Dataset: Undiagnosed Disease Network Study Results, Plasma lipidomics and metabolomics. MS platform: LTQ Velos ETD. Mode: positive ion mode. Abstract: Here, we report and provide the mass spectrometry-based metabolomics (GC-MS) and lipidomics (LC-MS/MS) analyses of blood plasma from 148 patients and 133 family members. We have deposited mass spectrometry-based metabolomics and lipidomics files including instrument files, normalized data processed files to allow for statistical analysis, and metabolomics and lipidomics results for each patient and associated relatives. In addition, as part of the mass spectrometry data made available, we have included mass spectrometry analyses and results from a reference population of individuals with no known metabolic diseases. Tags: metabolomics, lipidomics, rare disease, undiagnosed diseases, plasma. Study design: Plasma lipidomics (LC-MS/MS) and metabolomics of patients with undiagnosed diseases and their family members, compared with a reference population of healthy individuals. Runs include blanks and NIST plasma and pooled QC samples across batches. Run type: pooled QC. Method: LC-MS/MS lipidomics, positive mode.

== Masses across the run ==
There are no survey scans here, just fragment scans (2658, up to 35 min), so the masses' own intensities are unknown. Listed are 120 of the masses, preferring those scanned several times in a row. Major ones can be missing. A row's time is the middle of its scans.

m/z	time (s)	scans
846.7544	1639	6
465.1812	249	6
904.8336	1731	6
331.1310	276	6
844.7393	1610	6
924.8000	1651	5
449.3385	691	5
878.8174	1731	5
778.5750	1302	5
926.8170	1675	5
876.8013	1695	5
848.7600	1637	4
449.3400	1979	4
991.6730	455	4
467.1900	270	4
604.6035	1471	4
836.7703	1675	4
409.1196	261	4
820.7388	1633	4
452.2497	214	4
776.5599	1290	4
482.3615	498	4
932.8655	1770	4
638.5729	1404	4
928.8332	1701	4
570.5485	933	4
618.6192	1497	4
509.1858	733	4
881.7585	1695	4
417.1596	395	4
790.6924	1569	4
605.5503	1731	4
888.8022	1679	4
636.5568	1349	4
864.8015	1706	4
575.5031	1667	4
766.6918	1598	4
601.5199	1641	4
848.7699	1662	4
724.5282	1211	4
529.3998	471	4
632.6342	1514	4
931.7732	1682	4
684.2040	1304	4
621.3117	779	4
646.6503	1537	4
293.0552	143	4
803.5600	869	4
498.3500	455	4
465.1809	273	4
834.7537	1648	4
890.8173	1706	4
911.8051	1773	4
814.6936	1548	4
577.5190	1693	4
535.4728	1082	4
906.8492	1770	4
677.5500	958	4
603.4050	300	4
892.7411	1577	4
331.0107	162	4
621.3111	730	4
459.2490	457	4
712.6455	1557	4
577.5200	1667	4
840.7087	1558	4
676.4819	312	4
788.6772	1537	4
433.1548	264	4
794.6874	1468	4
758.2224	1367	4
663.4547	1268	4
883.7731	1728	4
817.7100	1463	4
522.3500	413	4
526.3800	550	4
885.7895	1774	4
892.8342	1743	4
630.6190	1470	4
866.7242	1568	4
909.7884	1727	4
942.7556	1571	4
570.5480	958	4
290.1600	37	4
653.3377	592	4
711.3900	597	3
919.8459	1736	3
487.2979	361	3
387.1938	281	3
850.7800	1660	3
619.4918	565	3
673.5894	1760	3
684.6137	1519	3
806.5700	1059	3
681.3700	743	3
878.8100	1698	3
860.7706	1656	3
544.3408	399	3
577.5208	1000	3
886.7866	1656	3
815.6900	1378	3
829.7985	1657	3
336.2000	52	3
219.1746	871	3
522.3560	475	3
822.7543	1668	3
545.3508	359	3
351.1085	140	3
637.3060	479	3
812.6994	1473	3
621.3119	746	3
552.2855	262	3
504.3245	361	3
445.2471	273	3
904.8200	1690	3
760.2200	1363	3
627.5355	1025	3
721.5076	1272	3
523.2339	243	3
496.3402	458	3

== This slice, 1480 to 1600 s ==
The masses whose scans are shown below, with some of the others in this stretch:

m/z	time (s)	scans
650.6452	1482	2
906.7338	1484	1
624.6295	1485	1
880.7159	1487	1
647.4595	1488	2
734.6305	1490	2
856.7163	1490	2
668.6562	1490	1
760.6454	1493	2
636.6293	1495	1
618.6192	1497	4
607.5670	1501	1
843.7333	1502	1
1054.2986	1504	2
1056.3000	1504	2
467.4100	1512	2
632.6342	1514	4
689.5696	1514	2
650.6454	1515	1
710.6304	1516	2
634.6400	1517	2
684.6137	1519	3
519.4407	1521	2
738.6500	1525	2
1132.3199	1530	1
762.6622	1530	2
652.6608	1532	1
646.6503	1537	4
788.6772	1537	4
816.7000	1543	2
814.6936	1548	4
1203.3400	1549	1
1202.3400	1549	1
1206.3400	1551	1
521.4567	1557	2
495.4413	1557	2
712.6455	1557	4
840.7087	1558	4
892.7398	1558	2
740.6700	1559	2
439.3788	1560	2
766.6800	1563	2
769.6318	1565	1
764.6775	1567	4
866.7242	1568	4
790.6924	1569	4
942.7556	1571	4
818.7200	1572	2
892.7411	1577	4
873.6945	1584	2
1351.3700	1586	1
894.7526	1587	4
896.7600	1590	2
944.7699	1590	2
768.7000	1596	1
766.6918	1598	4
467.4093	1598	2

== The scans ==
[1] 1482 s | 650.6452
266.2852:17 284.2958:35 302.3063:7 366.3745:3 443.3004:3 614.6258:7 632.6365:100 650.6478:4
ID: Tentatively the lipid Cer 42:1;O2 (C42H83NO3, [M+H]+).
Annotated peaks: 650.6478 precursor; 632.6365 C42H82NO2+; 614.6258 C42H80NO+; 302.3063 C18H40NO2+; 284.2958 C18H38NO+; 266.2852 C18H36N+

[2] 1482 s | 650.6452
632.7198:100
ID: Best ion formula, uncertain: C42H84NO3+. Some main peaks are unassigned, so the spectrum may be mixed.

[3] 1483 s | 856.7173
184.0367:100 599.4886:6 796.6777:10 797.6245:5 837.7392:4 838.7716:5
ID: Ion C50H99NO7P+, likely [M+H]+ of C50H98NO7P; structure open. This scan alone may not settle the call.
Annotated peaks: 184.0367 C4H11NO5P+

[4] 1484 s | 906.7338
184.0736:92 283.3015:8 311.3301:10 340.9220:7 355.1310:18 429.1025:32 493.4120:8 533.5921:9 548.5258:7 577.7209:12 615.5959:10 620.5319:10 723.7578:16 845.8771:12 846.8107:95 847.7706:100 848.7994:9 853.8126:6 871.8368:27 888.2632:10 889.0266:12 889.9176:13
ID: Best ion formula, uncertain: C54H101NO7P+. This scan alone may not settle the call.

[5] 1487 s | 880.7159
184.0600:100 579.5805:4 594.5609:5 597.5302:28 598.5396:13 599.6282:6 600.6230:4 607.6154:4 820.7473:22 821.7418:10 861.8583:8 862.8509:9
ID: Probably PC O-44:4, C52H98NO7P, as [M+H]+. This scan alone may not settle the call.
Annotated peaks: 594.5609 C41H72NO+; 184.0600 C8H10NO4+

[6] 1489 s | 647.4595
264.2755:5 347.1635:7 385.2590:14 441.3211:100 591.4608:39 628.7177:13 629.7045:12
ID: Composition C42H64O3P+; not identified further. This scan alone may not settle the call.

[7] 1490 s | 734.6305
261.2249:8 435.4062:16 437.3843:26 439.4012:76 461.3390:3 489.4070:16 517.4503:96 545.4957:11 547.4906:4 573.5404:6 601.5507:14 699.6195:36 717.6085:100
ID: Best ion formula, uncertain: C45H84NO6+. This scan alone may not settle the call.
Annotated peaks: 699.6195 C45H81NO4+•; 573.5404 C42H69+; 545.4957 C36H65O3+; 517.4503 C33H59NO3+•

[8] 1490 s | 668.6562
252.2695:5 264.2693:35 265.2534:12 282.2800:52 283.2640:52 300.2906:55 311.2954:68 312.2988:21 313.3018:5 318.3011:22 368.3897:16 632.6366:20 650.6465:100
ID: Probably Cer 42:0;O3, C42H85NO4, as [M+H]+.
Annotated peaks: 650.6465 C42H84NO3+; 632.6366 C42H82NO2+; 368.3897 C24H50NO+; 318.3011 C18H40NO3+; 311.2954 C20H39O2+; 300.2906 C18H38NO2+; 283.2640 C18H35O2+; 282.2800 C18H36NO+; 265.2534 C18H33O+; 264.2693 C18H34N+; 252.2695 C17H34N+

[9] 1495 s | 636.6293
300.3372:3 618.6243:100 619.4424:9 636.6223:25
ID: Likely inorganic or metal-containing ion. This scan alone may not settle the call.

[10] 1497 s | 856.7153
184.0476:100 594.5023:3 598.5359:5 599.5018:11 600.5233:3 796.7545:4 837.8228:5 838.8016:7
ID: Best ion formula, uncertain: C50H99NO7P+. This scan alone may not settle the call. Some main peaks are unassigned, so the spectrum may be mixed.

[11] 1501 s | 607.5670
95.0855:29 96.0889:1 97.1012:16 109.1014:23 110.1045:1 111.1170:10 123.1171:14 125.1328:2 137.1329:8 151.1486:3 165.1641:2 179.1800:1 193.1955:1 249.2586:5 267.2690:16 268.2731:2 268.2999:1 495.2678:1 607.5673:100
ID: Composition C39H75O4+; not identified further.
Annotated peaks: 607.5673 precursor; 267.2690 C18H35O+; 249.2586 C18H33+; 193.1955 C14H25+; 165.1641 C12H21+; 151.1486 C11H19+; 137.1329 C10H17+; 125.1328 C9H17+; 123.1171 C9H15+; 111.1170 C8H15+; 109.1014 C8H13+; 97.1012 C7H13+; 95.0855 C7H11+

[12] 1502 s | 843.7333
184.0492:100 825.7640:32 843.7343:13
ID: Probably SM 44:1;O2, C49H99N2O6P, as [M+H]+. This scan alone may not settle the call.

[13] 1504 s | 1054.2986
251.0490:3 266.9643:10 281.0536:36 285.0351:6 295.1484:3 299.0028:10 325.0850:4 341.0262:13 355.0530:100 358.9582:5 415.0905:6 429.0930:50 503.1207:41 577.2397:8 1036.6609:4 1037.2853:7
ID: Likely siloxane background ion. This scan alone may not settle the call.

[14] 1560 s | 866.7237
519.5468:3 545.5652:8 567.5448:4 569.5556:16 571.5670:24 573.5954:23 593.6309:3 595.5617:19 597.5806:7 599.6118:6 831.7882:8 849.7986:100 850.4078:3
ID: Best ion formula, uncertain: C55H96NO6+. Some main peaks are unassigned, so the spectrum may be mixed.

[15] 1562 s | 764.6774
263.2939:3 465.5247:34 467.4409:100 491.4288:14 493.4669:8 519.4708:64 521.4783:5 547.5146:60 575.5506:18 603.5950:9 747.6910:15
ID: Best ion formula, uncertain: C47H90NO6+. Some main peaks are unassigned, so the spectrum may be mixed.

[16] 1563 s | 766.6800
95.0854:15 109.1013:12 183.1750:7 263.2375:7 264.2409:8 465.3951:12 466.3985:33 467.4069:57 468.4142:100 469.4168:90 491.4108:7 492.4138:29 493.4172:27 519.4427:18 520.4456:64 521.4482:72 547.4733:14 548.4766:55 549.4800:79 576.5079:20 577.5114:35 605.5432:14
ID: Best ion formula, uncertain: C47H90NO6+. What was isolated is the M+2 isotope of that ion.

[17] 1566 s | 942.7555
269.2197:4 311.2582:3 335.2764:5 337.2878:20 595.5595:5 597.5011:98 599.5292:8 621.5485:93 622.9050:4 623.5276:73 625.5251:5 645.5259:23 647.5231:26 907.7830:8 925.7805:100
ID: Composition C61H100NO6+; not identified further. This scan alone may not settle the call.

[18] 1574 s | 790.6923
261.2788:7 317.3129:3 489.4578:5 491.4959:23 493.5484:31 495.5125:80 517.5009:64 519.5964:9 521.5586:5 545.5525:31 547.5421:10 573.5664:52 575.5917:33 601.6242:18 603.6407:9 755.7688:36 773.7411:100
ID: Best ion formula, uncertain: C49H92NO6+. This scan alone may not settle the call.

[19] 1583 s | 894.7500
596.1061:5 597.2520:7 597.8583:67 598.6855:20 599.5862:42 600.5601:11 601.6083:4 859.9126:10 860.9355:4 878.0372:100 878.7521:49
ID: Best ion formula, uncertain: C57H98NO6+. What was isolated is the M+2 isotope of that ion.

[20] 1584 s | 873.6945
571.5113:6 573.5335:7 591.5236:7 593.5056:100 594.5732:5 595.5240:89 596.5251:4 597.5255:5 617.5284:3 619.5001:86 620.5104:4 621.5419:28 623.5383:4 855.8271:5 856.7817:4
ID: Ion C55H94NaO6+, likely [M+Na]+ of C55H94O6; structure open. This scan alone may not settle the call.
Annotated peaks: 621.5419 C37H74NaO5+; 571.5113 C38H67O3+

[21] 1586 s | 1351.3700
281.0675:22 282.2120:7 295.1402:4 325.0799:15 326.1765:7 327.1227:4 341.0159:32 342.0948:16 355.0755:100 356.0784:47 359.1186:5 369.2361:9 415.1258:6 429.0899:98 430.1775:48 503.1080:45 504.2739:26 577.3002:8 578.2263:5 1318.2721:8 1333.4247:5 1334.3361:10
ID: Likely siloxane background ion. This scan alone may not settle the call.

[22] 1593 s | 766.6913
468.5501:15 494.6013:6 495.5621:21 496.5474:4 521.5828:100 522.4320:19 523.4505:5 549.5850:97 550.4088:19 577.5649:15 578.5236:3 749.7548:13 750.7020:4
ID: Best ion formula, uncertain: C47H92NO6+. This scan alone may not settle the call.

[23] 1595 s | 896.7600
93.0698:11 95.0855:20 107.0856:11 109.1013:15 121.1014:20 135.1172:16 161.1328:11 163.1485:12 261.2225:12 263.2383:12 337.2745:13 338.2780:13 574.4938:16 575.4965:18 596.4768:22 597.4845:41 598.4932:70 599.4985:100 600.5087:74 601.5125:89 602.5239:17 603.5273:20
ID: Best ion formula, uncertain: C57H100NO6+. What was isolated is the M+2 isotope of that ion.

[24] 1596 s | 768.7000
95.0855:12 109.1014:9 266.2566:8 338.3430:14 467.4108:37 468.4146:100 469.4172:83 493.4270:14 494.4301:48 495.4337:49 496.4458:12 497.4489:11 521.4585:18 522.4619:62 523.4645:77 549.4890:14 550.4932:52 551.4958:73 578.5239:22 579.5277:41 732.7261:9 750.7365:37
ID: Best ion formula, uncertain: C47H92NO6+. What was isolated is the M+2 isotope of that ion.

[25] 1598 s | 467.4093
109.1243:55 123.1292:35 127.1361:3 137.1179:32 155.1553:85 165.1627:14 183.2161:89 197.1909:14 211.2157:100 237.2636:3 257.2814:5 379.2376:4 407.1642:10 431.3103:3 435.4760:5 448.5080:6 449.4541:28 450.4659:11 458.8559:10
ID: Best ion formula, uncertain: C29H55O4+. This scan alone may not settle the call.

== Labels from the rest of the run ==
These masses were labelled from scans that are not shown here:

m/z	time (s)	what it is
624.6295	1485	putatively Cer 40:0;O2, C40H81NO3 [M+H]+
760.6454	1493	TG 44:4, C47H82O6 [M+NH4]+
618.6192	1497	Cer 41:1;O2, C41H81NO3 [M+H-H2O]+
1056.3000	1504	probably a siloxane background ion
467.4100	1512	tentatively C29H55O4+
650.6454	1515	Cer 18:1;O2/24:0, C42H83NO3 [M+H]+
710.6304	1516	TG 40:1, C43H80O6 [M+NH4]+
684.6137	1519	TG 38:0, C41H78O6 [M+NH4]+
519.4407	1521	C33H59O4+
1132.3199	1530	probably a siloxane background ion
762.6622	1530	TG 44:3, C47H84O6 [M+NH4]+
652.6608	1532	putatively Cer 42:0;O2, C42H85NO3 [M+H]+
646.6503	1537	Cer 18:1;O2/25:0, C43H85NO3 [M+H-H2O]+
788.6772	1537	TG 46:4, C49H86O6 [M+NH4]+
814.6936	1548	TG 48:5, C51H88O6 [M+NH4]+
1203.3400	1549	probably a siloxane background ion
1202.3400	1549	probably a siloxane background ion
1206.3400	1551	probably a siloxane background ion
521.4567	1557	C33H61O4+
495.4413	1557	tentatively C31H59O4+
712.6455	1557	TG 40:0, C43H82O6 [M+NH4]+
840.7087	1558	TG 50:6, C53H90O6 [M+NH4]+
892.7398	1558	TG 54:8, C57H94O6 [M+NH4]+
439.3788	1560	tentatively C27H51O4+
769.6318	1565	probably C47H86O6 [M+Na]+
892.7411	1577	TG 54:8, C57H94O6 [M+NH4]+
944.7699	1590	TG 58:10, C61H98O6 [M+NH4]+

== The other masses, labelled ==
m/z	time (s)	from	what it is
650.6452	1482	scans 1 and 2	tentatively Cer 42:1;O2, C42H83NO3 [M+H]+
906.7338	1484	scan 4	tentatively C54H101NO7P+
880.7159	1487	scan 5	likely PC O-44:4, C52H98NO7P [M+H]+
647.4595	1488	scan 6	probably C42H64O3P+
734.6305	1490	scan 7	tentatively C45H84NO6+
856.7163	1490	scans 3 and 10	probably C50H98NO7P [M+H]+
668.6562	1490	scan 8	likely Cer 42:0;O3, C42H85NO4 [M+H]+
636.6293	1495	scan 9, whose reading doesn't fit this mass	unassigned
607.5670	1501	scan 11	C39H75O4+
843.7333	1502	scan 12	likely SM 44:1;O2, C49H99N2O6P [M+H]+
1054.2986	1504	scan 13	probably a siloxane background ion
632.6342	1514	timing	probably [M+H-H2O]+ of the molecule that gives 650.6454 (Cer 18:1;O2/24:0)
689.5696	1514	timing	probably [M+Na]+ of the molecule that gives 684.6137 (TG 38:0)
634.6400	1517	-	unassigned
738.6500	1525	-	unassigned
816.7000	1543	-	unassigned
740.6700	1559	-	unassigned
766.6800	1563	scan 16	perhaps an isotope peak of C47H90NO6+
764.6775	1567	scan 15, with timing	probably [M+NH4]+ of the molecule that gives 769.6318 (C47H86O6)
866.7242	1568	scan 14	tentatively C55H96NO6+ (the spectrum may be mixed)
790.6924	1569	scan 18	tentatively C49H92NO6+
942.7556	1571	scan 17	probably C61H100NO6+
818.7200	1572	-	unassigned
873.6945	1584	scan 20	probably C55H94O6 [M+Na]+
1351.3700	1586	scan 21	probably a siloxane background ion
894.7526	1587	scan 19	perhaps an isotope peak of C57H98NO6+
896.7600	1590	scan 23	perhaps an isotope peak of C57H100NO6+
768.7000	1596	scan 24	perhaps an isotope peak of C47H92NO6+
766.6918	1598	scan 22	tentatively C47H92NO6+
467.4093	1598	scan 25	tentatively C29H55O4+

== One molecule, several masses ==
- At 1515 s, 2 masses probably come from one molecule, Cer 18:1;O2/24:0 (C42H83NO3): 650.6454 [M+H]+ and 632.6342 [M+H-H2O]+.
- At 1519 s, 2 masses probably come from one molecule, TG 38:0 (C41H78O6): 684.6137 [M+NH4]+ and 689.5696 [M+Na]+.
- At 1565 s, 2 masses probably come from one molecule, C47H86O6: 769.6318 [M+Na]+ and 764.6775 [M+NH4]+.